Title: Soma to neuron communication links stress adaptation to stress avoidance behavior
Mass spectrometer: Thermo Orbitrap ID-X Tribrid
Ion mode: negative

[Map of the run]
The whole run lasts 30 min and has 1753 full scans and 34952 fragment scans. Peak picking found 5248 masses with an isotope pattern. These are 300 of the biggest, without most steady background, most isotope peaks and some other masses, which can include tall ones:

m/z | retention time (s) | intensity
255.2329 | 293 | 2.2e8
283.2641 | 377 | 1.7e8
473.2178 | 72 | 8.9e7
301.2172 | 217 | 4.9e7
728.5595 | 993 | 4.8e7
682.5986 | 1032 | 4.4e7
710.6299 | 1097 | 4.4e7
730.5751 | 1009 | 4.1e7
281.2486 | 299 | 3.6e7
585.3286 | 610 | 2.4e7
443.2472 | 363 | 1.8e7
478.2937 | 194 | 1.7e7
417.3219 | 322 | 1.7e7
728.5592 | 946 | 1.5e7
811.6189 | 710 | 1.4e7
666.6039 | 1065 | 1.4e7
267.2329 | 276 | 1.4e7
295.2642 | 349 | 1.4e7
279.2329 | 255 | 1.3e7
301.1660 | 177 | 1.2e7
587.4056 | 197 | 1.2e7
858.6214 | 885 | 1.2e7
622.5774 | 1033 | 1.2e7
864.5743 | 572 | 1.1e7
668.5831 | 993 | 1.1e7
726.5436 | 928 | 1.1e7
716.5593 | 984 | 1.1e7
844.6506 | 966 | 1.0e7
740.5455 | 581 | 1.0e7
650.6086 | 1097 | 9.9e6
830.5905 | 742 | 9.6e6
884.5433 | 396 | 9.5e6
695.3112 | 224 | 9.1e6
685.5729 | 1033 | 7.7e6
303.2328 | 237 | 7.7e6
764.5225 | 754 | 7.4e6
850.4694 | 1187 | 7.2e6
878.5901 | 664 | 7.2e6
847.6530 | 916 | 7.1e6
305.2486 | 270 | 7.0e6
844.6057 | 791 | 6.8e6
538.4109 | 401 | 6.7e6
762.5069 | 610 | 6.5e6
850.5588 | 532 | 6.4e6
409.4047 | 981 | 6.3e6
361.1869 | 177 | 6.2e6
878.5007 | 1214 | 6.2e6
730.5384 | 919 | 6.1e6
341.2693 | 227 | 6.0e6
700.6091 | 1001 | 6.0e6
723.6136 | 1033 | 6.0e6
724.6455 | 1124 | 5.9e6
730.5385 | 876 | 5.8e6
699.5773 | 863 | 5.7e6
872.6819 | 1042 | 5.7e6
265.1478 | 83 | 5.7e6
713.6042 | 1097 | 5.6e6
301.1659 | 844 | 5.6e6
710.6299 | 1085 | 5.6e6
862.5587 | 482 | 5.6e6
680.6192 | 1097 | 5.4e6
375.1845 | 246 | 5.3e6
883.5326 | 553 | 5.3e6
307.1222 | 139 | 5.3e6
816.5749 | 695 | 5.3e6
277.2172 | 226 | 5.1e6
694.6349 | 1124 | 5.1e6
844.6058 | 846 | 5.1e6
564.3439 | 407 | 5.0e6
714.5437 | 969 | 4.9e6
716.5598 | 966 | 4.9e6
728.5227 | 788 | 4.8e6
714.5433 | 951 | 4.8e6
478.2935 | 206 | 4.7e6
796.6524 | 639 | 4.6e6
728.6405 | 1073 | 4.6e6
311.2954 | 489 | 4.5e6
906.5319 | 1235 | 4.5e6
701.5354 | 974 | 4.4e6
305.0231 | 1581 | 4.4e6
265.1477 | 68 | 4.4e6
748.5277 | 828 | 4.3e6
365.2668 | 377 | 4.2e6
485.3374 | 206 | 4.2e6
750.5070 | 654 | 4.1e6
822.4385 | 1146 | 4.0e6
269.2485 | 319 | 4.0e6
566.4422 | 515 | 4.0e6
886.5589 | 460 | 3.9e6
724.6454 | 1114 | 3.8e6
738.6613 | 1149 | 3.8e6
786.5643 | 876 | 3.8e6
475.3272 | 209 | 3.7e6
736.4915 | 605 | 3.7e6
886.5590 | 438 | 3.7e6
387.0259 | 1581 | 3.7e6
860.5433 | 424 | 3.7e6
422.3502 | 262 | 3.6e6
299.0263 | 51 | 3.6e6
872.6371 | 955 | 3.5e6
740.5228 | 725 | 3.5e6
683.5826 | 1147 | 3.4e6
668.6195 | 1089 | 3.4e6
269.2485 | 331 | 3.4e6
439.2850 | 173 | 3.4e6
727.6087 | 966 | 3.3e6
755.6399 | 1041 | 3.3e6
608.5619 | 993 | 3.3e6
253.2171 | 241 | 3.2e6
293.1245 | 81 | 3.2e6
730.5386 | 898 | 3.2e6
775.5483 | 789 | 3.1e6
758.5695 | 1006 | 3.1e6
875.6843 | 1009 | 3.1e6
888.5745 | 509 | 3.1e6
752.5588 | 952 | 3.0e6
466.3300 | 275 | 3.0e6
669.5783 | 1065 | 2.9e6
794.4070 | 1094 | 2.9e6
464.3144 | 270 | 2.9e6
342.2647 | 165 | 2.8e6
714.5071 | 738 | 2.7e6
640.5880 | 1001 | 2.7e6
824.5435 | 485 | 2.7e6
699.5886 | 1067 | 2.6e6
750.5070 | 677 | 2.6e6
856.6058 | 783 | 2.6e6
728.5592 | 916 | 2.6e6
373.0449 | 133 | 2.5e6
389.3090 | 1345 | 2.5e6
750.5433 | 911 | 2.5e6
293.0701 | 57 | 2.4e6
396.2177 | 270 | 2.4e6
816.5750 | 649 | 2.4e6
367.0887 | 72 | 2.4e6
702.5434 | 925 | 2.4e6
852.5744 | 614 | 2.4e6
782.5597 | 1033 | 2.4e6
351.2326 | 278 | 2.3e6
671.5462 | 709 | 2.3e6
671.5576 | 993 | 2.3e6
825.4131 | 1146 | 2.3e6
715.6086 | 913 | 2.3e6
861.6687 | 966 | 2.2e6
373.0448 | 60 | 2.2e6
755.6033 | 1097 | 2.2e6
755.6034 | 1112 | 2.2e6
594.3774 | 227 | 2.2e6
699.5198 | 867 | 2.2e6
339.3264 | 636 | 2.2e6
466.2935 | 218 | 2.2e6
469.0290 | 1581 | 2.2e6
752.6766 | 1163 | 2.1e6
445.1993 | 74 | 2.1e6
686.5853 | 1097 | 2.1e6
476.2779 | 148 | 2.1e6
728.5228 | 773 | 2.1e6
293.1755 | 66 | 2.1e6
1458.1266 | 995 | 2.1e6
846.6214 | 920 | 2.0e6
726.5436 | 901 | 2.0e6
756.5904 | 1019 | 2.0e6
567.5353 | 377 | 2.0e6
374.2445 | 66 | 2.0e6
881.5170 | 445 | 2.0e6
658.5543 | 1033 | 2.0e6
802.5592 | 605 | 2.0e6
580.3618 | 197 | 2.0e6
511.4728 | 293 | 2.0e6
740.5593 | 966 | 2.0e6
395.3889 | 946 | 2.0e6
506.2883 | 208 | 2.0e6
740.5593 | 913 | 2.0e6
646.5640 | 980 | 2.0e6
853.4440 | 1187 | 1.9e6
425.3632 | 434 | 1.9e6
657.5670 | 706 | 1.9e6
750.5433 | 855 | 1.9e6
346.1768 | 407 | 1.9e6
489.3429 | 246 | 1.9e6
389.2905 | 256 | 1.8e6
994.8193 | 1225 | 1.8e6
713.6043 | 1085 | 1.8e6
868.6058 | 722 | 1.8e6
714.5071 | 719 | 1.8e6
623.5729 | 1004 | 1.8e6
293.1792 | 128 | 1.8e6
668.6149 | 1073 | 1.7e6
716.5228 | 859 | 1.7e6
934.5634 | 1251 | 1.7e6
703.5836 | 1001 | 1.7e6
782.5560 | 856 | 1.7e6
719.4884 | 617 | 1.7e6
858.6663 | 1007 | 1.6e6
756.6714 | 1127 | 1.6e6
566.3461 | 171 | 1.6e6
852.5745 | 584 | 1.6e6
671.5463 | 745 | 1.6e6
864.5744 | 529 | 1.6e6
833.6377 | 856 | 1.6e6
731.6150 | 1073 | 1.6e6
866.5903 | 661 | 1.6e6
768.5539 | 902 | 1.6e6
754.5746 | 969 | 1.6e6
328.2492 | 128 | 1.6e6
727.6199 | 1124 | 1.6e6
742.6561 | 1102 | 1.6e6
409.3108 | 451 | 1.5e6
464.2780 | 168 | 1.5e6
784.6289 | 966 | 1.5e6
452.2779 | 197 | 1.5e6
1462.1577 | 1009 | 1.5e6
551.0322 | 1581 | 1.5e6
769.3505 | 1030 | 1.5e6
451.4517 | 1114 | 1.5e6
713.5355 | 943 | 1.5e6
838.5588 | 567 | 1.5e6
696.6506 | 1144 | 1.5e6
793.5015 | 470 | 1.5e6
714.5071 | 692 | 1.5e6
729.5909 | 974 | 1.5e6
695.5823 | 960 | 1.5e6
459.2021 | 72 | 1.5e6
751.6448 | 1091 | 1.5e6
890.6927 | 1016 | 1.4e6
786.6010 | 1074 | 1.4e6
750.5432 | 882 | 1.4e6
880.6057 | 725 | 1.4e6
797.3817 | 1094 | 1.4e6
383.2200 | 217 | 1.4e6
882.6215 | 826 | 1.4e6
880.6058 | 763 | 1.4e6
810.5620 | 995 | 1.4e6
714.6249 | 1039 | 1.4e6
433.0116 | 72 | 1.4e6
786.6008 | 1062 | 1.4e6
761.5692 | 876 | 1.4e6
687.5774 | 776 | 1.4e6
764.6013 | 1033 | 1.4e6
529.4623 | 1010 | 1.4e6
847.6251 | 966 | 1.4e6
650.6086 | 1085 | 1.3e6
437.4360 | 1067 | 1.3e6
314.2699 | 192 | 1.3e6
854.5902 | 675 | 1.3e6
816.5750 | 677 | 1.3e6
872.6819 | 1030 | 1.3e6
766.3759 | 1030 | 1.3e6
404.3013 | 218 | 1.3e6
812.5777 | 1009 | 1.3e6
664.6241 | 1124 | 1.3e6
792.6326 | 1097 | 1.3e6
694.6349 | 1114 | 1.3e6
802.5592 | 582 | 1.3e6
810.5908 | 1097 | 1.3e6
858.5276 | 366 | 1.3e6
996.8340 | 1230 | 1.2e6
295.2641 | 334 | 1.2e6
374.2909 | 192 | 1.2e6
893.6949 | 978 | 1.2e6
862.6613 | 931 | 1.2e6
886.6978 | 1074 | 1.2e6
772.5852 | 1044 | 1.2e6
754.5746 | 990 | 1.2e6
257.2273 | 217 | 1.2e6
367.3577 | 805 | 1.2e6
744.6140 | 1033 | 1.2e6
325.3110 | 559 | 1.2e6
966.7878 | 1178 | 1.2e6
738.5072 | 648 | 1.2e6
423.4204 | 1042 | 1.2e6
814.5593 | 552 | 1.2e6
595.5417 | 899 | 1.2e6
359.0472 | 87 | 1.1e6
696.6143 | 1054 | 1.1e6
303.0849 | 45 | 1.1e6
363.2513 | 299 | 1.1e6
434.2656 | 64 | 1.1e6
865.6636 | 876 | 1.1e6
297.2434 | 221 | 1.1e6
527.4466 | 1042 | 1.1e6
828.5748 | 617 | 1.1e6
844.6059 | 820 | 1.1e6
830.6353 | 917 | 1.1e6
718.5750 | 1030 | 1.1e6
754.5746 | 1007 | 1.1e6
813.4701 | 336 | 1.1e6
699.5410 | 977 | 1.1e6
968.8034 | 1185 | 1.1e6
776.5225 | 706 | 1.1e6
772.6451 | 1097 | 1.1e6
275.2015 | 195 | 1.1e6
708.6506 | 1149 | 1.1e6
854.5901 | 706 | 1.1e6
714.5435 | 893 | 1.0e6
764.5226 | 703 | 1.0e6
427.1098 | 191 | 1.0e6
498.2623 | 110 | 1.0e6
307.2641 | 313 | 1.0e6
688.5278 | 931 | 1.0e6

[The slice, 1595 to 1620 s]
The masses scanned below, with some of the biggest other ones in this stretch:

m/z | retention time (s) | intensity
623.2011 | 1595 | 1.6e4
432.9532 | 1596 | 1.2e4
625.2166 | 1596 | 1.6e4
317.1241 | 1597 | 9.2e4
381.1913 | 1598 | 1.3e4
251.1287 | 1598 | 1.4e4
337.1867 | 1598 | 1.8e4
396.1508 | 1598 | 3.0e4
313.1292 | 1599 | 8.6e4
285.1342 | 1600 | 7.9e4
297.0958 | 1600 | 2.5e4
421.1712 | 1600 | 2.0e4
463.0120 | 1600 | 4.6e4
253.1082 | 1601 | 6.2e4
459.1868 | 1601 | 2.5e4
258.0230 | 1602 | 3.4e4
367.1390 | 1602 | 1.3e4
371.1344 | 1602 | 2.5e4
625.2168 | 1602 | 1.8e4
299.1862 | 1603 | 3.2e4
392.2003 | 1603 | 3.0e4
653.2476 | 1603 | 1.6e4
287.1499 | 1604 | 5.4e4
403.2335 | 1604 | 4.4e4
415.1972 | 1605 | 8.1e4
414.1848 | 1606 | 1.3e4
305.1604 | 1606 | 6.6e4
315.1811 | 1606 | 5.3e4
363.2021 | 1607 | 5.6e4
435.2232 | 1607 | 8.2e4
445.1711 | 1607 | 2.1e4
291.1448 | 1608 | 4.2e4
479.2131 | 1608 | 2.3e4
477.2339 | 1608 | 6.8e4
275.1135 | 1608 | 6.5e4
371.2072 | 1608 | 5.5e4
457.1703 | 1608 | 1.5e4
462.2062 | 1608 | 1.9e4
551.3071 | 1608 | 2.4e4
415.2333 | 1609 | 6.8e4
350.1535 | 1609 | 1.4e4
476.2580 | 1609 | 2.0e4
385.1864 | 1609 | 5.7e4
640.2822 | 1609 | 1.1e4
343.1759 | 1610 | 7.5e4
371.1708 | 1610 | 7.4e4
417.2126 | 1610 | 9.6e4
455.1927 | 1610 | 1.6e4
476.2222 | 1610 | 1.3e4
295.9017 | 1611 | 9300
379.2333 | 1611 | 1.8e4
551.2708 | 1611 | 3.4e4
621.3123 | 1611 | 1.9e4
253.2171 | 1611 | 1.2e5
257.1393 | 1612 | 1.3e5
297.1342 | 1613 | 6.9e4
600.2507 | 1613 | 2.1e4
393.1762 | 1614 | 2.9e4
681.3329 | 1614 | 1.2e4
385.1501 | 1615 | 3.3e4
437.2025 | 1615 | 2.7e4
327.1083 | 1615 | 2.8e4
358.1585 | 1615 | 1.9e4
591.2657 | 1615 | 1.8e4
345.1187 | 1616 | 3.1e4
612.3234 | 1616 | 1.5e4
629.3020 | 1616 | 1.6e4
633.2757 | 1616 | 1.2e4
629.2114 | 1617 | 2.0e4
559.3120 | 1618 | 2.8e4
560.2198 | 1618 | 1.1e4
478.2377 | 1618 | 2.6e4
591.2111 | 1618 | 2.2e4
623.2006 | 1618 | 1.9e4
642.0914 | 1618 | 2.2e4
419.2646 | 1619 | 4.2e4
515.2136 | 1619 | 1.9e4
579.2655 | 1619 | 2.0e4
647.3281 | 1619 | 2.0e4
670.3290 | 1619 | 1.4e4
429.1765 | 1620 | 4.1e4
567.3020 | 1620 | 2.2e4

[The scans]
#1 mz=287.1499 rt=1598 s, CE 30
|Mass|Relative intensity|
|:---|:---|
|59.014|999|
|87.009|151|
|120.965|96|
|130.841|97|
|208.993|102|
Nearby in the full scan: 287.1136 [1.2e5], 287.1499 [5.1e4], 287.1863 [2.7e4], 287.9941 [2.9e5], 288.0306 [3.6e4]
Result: The ion is C14H23O6-. Estimated probability 0.90.
Assigned peaks:
- 87.009 = C3H3O3-
- 59.014 = C2H3O2-

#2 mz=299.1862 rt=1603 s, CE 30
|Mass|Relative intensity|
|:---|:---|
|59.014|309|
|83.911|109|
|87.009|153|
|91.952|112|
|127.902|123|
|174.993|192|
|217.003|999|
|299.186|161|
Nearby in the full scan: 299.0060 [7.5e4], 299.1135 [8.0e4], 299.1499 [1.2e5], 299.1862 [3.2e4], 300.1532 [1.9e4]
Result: Best ion formula, uncertain: C16H27O5-. This ion alone may not settle the call. Much of the strong signal is not assigned to this ion. The spectrum may be mixed.

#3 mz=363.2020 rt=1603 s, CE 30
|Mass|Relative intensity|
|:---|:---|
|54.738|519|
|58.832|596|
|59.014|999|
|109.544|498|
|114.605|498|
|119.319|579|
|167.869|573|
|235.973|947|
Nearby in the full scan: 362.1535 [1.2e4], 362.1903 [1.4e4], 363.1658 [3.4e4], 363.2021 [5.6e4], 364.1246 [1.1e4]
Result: Best ion formula, uncertain: C17H31O8-. Much of the strong signal is not assigned to this ion.

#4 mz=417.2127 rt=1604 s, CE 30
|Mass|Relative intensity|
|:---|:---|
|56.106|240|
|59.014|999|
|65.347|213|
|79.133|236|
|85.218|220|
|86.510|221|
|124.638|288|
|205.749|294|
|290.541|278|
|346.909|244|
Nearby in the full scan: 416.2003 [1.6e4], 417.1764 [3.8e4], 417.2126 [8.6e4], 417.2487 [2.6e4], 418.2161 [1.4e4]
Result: Best ion formula, uncertain: C20H33O9-. A better scan would help confirm this. Much of the strong signal is not assigned to this ion.

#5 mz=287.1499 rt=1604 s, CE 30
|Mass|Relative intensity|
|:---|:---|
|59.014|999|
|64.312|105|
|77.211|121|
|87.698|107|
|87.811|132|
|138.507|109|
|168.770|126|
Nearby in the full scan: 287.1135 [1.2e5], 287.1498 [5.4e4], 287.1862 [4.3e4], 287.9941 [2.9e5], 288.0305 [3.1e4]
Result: The ion is C14H23O6-. A better scan would help confirm this. Estimated probability 0.96. The spectrum may be mixed.
Assigned peaks:
- 59.014 = C2H3O2-

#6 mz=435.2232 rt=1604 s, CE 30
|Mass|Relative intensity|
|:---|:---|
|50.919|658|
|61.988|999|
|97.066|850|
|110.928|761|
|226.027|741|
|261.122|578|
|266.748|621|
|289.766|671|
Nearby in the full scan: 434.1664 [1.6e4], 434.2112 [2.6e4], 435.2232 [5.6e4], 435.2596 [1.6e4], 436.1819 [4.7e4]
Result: Best ion formula, uncertain: C20H35O10-. This ion alone may not settle the call. Much of the strong signal is not assigned to this ion.

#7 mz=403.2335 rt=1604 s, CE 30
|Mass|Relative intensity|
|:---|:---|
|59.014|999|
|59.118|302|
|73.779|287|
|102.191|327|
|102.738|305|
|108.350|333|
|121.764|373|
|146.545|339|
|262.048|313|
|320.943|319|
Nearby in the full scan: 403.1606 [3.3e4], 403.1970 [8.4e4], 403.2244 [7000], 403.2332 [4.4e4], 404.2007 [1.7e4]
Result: Best ion formula, uncertain: C20H35O8-. Much of the strong signal is not assigned to this ion. The spectrum may be mixed.

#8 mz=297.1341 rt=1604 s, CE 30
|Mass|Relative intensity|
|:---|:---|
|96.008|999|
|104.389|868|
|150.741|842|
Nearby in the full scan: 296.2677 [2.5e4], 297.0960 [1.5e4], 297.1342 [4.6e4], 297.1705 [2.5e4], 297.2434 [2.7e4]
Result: Best ion formula, uncertain: C15H21O6-. A better scan would help confirm this. The spectrum may be mixed.

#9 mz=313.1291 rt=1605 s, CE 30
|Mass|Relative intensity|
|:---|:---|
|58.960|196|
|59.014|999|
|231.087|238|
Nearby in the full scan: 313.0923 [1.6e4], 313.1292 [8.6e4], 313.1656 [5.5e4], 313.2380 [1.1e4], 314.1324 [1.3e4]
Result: Best ion formula, uncertain: C15H21O7-. Estimated probability 0.64. The spectrum may be mixed.
Assigned peaks:
- 231.087 = C10H15O6- (loss of C5H6O)
- 59.014 = C2H3O2-

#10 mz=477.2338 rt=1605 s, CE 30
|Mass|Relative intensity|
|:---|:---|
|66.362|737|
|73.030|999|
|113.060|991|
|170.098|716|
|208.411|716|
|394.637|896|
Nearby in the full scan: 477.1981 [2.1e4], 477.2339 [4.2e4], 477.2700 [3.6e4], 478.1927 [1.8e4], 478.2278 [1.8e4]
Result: Best ion formula, uncertain: C22H37O11-. A better scan would help confirm this. Much of the strong signal is not assigned to this ion. The spectrum may be mixed.

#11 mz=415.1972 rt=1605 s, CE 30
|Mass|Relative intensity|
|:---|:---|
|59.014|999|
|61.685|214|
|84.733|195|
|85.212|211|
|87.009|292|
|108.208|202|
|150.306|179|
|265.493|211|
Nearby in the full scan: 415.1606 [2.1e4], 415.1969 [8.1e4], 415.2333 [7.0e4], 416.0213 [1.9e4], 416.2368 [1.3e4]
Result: The ion is C20H31O9-. Estimated probability 0.96. The spectrum may be mixed.
Assigned peaks:
- 87.009 = C3H3O3-
- 59.014 = C2H3O2-

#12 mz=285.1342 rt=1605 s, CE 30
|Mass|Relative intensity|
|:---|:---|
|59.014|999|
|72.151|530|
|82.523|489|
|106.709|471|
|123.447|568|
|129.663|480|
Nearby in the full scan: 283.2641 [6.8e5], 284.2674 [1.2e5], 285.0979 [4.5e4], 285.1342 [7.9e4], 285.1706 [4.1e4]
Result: The ion is C14H21O6-. A better scan would help confirm this. The spectrum may be mixed.

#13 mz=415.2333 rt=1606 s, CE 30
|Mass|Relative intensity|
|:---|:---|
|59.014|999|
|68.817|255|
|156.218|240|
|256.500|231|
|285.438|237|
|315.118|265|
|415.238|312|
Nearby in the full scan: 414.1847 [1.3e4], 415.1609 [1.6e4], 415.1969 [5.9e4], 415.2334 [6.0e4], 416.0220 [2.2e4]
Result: The ion is C21H35O8-. A better scan would help confirm this. The spectrum may be mixed.

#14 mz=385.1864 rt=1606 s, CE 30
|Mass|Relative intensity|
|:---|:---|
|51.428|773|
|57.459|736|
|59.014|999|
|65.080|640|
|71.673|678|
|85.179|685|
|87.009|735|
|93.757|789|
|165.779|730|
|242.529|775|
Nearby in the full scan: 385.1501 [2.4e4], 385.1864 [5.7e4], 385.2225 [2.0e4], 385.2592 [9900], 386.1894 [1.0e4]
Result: Best ion formula, uncertain: C19H29O8-. Much of the strong signal is not assigned to this ion. The spectrum may be mixed.

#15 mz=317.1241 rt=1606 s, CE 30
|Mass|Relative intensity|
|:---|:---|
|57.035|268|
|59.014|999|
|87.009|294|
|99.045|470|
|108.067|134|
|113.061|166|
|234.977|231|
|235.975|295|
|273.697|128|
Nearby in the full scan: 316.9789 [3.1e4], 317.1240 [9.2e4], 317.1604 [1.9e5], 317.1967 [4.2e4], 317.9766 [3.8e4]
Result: Best ion formula, uncertain: C14H21O8-. A better scan would help confirm this. Estimated probability 0.82. The spectrum may be mixed.
Assigned peaks:
- 113.061 = C6H9O2-
- 99.045 = C5H7O2-
- 87.009 = C3H3O3-
- 59.014 = C2H3O2-
- 57.035 = C3H5O-

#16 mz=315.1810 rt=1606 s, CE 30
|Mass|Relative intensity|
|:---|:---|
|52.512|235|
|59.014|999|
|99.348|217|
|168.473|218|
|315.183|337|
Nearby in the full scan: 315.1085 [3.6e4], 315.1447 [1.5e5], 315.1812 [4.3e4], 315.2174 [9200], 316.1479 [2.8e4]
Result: The ion is C16H27O6-. A better scan would help confirm this. Estimated probability 0.97. The spectrum may be mixed.
Assigned peaks:
- 315.183 = C16H27O6- (precursor)
- 59.014 = C2H3O2-

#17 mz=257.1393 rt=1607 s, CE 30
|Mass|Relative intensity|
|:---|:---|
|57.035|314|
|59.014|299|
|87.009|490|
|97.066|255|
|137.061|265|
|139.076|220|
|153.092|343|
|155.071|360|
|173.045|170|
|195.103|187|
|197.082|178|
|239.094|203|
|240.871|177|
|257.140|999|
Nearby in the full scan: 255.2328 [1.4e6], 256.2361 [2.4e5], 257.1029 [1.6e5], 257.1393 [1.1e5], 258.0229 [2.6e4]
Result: Best ion formula, uncertain: C13H21O5-. Estimated probability 0.84. The spectrum may be mixed.
Assigned peaks:
- 257.140 = C13H21O5- (precursor)
- 197.082 = C10H13O4- (loss of C3H8O)
- 195.103 = C11H15O3- (loss of C2H6O2)
- 173.045 = C7H9O5- (loss of C6H12)
- 155.071 = C8H11O3-
- 153.092 = C9H13O2-
- 139.076 = C8H11O2-
- 137.061 = C8H9O2-
- 97.066 = C6H9O-
- 87.009 = C3H3O3-
- 59.014 = C2H3O2-
- 57.035 = C3H5O-

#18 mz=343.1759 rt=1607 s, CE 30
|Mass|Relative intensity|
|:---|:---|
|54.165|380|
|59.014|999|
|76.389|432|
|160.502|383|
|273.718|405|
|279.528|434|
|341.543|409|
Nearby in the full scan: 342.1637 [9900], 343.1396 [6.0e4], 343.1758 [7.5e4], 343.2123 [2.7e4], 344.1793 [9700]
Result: The ion is C17H27O7-. A better scan would help confirm this. Much of the strong signal is not assigned to this ion. The spectrum may be mixed.

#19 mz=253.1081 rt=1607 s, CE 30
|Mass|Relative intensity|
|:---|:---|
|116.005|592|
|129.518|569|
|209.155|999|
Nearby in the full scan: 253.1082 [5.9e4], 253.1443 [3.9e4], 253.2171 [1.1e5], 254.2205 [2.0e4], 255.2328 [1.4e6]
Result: Best ion formula, uncertain: C13H17O5-. This ion alone may not settle the call. The spectrum may be mixed.

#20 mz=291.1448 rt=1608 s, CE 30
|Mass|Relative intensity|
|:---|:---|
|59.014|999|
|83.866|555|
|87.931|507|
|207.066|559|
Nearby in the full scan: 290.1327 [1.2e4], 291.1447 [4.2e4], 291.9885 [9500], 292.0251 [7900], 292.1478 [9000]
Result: The ion is C13H23O7-. This ion alone may not settle the call. Estimated probability 0.93.
Assigned peaks:
- 207.066 = C11H11O4-
- 59.014 = C2H3O2-

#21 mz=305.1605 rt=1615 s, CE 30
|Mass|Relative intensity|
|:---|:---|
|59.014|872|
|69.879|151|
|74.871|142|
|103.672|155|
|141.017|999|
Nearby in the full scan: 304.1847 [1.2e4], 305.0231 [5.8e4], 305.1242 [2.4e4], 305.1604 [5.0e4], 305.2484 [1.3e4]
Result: Best ion formula, uncertain: C14H25O7-. A better scan would help confirm this. Much of the strong signal is not assigned to this ion. The spectrum may be mixed.

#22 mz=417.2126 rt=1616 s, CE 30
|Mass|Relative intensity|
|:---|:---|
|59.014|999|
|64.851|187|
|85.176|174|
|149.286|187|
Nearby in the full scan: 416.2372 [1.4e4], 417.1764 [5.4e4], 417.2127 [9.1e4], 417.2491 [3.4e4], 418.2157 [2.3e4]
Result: Best ion formula, uncertain: C20H33O9-. A better scan would help confirm this. Estimated probability 0.79. The spectrum may be mixed.
Assigned peaks:
- 59.014 = C2H3O2-

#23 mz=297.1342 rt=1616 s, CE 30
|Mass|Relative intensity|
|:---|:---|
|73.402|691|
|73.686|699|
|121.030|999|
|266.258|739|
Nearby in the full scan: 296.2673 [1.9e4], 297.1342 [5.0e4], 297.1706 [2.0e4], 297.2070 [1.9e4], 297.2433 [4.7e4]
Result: Best ion formula, uncertain: C15H21O6-. A better scan would help confirm this. The spectrum may be mixed.

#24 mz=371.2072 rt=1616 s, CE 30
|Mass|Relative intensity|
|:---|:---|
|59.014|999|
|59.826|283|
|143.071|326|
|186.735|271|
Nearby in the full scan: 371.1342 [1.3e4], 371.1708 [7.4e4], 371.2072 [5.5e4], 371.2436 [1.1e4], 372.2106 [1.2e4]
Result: Best ion formula, uncertain: C19H31O7-. Estimated probability 0.66. The spectrum may be mixed.
Assigned peaks:
- 143.071 = C7H11O3-
- 59.014 = C2H3O2-

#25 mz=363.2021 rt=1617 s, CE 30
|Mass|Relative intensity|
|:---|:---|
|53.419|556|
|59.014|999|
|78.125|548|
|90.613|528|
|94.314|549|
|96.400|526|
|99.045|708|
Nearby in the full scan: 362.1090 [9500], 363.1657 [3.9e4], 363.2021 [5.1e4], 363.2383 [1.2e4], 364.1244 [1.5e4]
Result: The ion is C17H31O8-. Much of the strong signal is not assigned to this ion. The spectrum may be mixed.

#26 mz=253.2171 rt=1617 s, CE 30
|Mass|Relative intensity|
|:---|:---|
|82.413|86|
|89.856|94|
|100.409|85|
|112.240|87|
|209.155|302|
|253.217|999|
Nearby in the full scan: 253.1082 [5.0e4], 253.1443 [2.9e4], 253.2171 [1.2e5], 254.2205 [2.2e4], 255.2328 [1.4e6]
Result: The ion is C16H29O2-. A better scan would help confirm this.

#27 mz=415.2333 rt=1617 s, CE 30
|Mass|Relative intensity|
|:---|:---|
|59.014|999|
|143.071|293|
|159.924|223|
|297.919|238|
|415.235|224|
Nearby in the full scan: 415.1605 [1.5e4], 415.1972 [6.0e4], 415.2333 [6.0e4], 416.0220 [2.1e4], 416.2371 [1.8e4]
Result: Best ion formula, uncertain: C21H35O8-. Estimated probability 0.85. The spectrum may be mixed.
Assigned peaks:
- 415.235 = C21H35O8- (precursor)
- 143.071 = C7H11O3-
- 59.014 = C2H3O2-

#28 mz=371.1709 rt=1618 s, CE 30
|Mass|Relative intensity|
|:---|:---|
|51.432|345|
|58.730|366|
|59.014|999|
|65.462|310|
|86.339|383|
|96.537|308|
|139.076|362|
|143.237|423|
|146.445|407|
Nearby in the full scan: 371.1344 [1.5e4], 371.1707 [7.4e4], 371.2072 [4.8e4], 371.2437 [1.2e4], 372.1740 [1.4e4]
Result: Best ion formula, uncertain: C18H27O8-. A better scan would help confirm this. Much of the strong signal is not assigned to this ion. The spectrum may be mixed.

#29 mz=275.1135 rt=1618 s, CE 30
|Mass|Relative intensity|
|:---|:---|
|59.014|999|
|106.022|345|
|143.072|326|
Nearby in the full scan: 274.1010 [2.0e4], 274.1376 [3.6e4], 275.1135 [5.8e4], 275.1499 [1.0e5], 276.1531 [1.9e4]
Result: Best ion formula, uncertain: C12H19O7-. Estimated probability 0.87. The spectrum may be mixed.
Assigned peaks:
- 59.014 = C2H3O2-

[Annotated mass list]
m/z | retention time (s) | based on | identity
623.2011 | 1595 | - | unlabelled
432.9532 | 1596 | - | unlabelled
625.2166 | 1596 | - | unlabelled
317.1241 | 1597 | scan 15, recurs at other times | tentatively C14H21O8- (the spectrum may be mixed) (perhaps background, or a peak's tail)
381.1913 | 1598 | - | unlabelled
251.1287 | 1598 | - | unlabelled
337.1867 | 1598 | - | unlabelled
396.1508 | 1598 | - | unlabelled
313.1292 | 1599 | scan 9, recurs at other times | tentatively C15H21O7- (the spectrum may be mixed) (perhaps background, or a peak's tail)
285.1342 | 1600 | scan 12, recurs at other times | probably C14H21O6- (the spectrum may be mixed) (perhaps background, or a peak's tail)
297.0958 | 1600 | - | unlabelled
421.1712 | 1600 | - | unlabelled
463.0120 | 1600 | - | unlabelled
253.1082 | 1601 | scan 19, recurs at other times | tentatively C13H17O5- (the spectrum may be mixed) (perhaps background, or a peak's tail)
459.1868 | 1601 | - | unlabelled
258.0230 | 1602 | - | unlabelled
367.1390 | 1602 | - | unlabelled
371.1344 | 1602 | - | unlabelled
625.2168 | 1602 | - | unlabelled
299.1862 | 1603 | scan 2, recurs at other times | tentatively C16H27O5- (the spectrum may be mixed) (perhaps background, or a peak's tail)
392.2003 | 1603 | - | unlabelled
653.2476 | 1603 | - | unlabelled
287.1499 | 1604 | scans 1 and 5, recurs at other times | C14H23O6- (perhaps background, or a peak's tail)
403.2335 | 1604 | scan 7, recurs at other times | tentatively C20H35O8- (the spectrum may be mixed) (perhaps background, or a peak's tail)
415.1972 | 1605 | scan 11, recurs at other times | C20H31O9- (the spectrum may be mixed) (perhaps background, or a peak's tail)
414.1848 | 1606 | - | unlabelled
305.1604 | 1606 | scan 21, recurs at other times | tentatively C14H25O7- (the spectrum may be mixed) (perhaps background, or a peak's tail)
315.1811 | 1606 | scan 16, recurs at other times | probably C16H27O6- (the spectrum may be mixed) (perhaps background, or a peak's tail)
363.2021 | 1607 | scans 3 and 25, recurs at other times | tentatively C17H31O8- (the spectrum may be mixed) (perhaps background, or a peak's tail)
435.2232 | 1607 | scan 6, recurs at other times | tentatively C20H35O10- (the spectrum may be mixed) (perhaps background, or a peak's tail)
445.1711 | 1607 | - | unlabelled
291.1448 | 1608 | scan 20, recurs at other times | probably C13H23O7- (perhaps background, or a peak's tail)
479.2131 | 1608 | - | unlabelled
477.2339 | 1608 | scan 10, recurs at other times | tentatively C22H37O11- (the spectrum may be mixed) (perhaps background, or a peak's tail)
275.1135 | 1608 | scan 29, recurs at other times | tentatively C12H19O7- (the spectrum may be mixed) (perhaps background, or a peak's tail)
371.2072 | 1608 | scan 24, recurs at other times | tentatively C19H31O7- (the spectrum may be mixed) (perhaps background, or a peak's tail)
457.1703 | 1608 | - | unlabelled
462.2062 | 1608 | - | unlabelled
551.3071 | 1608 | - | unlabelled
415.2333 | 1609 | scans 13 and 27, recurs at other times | probably C21H35O8- (the spectrum may be mixed) (perhaps background, or a peak's tail)
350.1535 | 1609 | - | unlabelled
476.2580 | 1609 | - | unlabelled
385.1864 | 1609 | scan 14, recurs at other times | tentatively C19H29O8- (the spectrum may be mixed) (perhaps background, or a peak's tail)
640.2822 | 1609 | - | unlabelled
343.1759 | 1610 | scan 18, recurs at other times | probably C17H27O7- (the spectrum may be mixed) (perhaps background, or a peak's tail)
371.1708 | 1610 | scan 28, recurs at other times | tentatively C18H27O8- (the spectrum may be mixed) (perhaps background, or a peak's tail)
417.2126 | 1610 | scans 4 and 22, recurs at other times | tentatively C20H33O9- (the spectrum may be mixed) (perhaps background, or a peak's tail)
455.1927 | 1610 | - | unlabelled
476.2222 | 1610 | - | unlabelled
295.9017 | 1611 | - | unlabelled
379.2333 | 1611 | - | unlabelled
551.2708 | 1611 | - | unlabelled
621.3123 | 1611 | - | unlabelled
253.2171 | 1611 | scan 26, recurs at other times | probably C16H29O2- (perhaps background, or a peak's tail)
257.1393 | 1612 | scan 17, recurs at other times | tentatively C13H21O5- (the spectrum may be mixed) (perhaps background, or a peak's tail)
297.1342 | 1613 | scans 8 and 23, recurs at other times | tentatively C15H21O6- (the spectrum may be mixed) (perhaps background, or a peak's tail)
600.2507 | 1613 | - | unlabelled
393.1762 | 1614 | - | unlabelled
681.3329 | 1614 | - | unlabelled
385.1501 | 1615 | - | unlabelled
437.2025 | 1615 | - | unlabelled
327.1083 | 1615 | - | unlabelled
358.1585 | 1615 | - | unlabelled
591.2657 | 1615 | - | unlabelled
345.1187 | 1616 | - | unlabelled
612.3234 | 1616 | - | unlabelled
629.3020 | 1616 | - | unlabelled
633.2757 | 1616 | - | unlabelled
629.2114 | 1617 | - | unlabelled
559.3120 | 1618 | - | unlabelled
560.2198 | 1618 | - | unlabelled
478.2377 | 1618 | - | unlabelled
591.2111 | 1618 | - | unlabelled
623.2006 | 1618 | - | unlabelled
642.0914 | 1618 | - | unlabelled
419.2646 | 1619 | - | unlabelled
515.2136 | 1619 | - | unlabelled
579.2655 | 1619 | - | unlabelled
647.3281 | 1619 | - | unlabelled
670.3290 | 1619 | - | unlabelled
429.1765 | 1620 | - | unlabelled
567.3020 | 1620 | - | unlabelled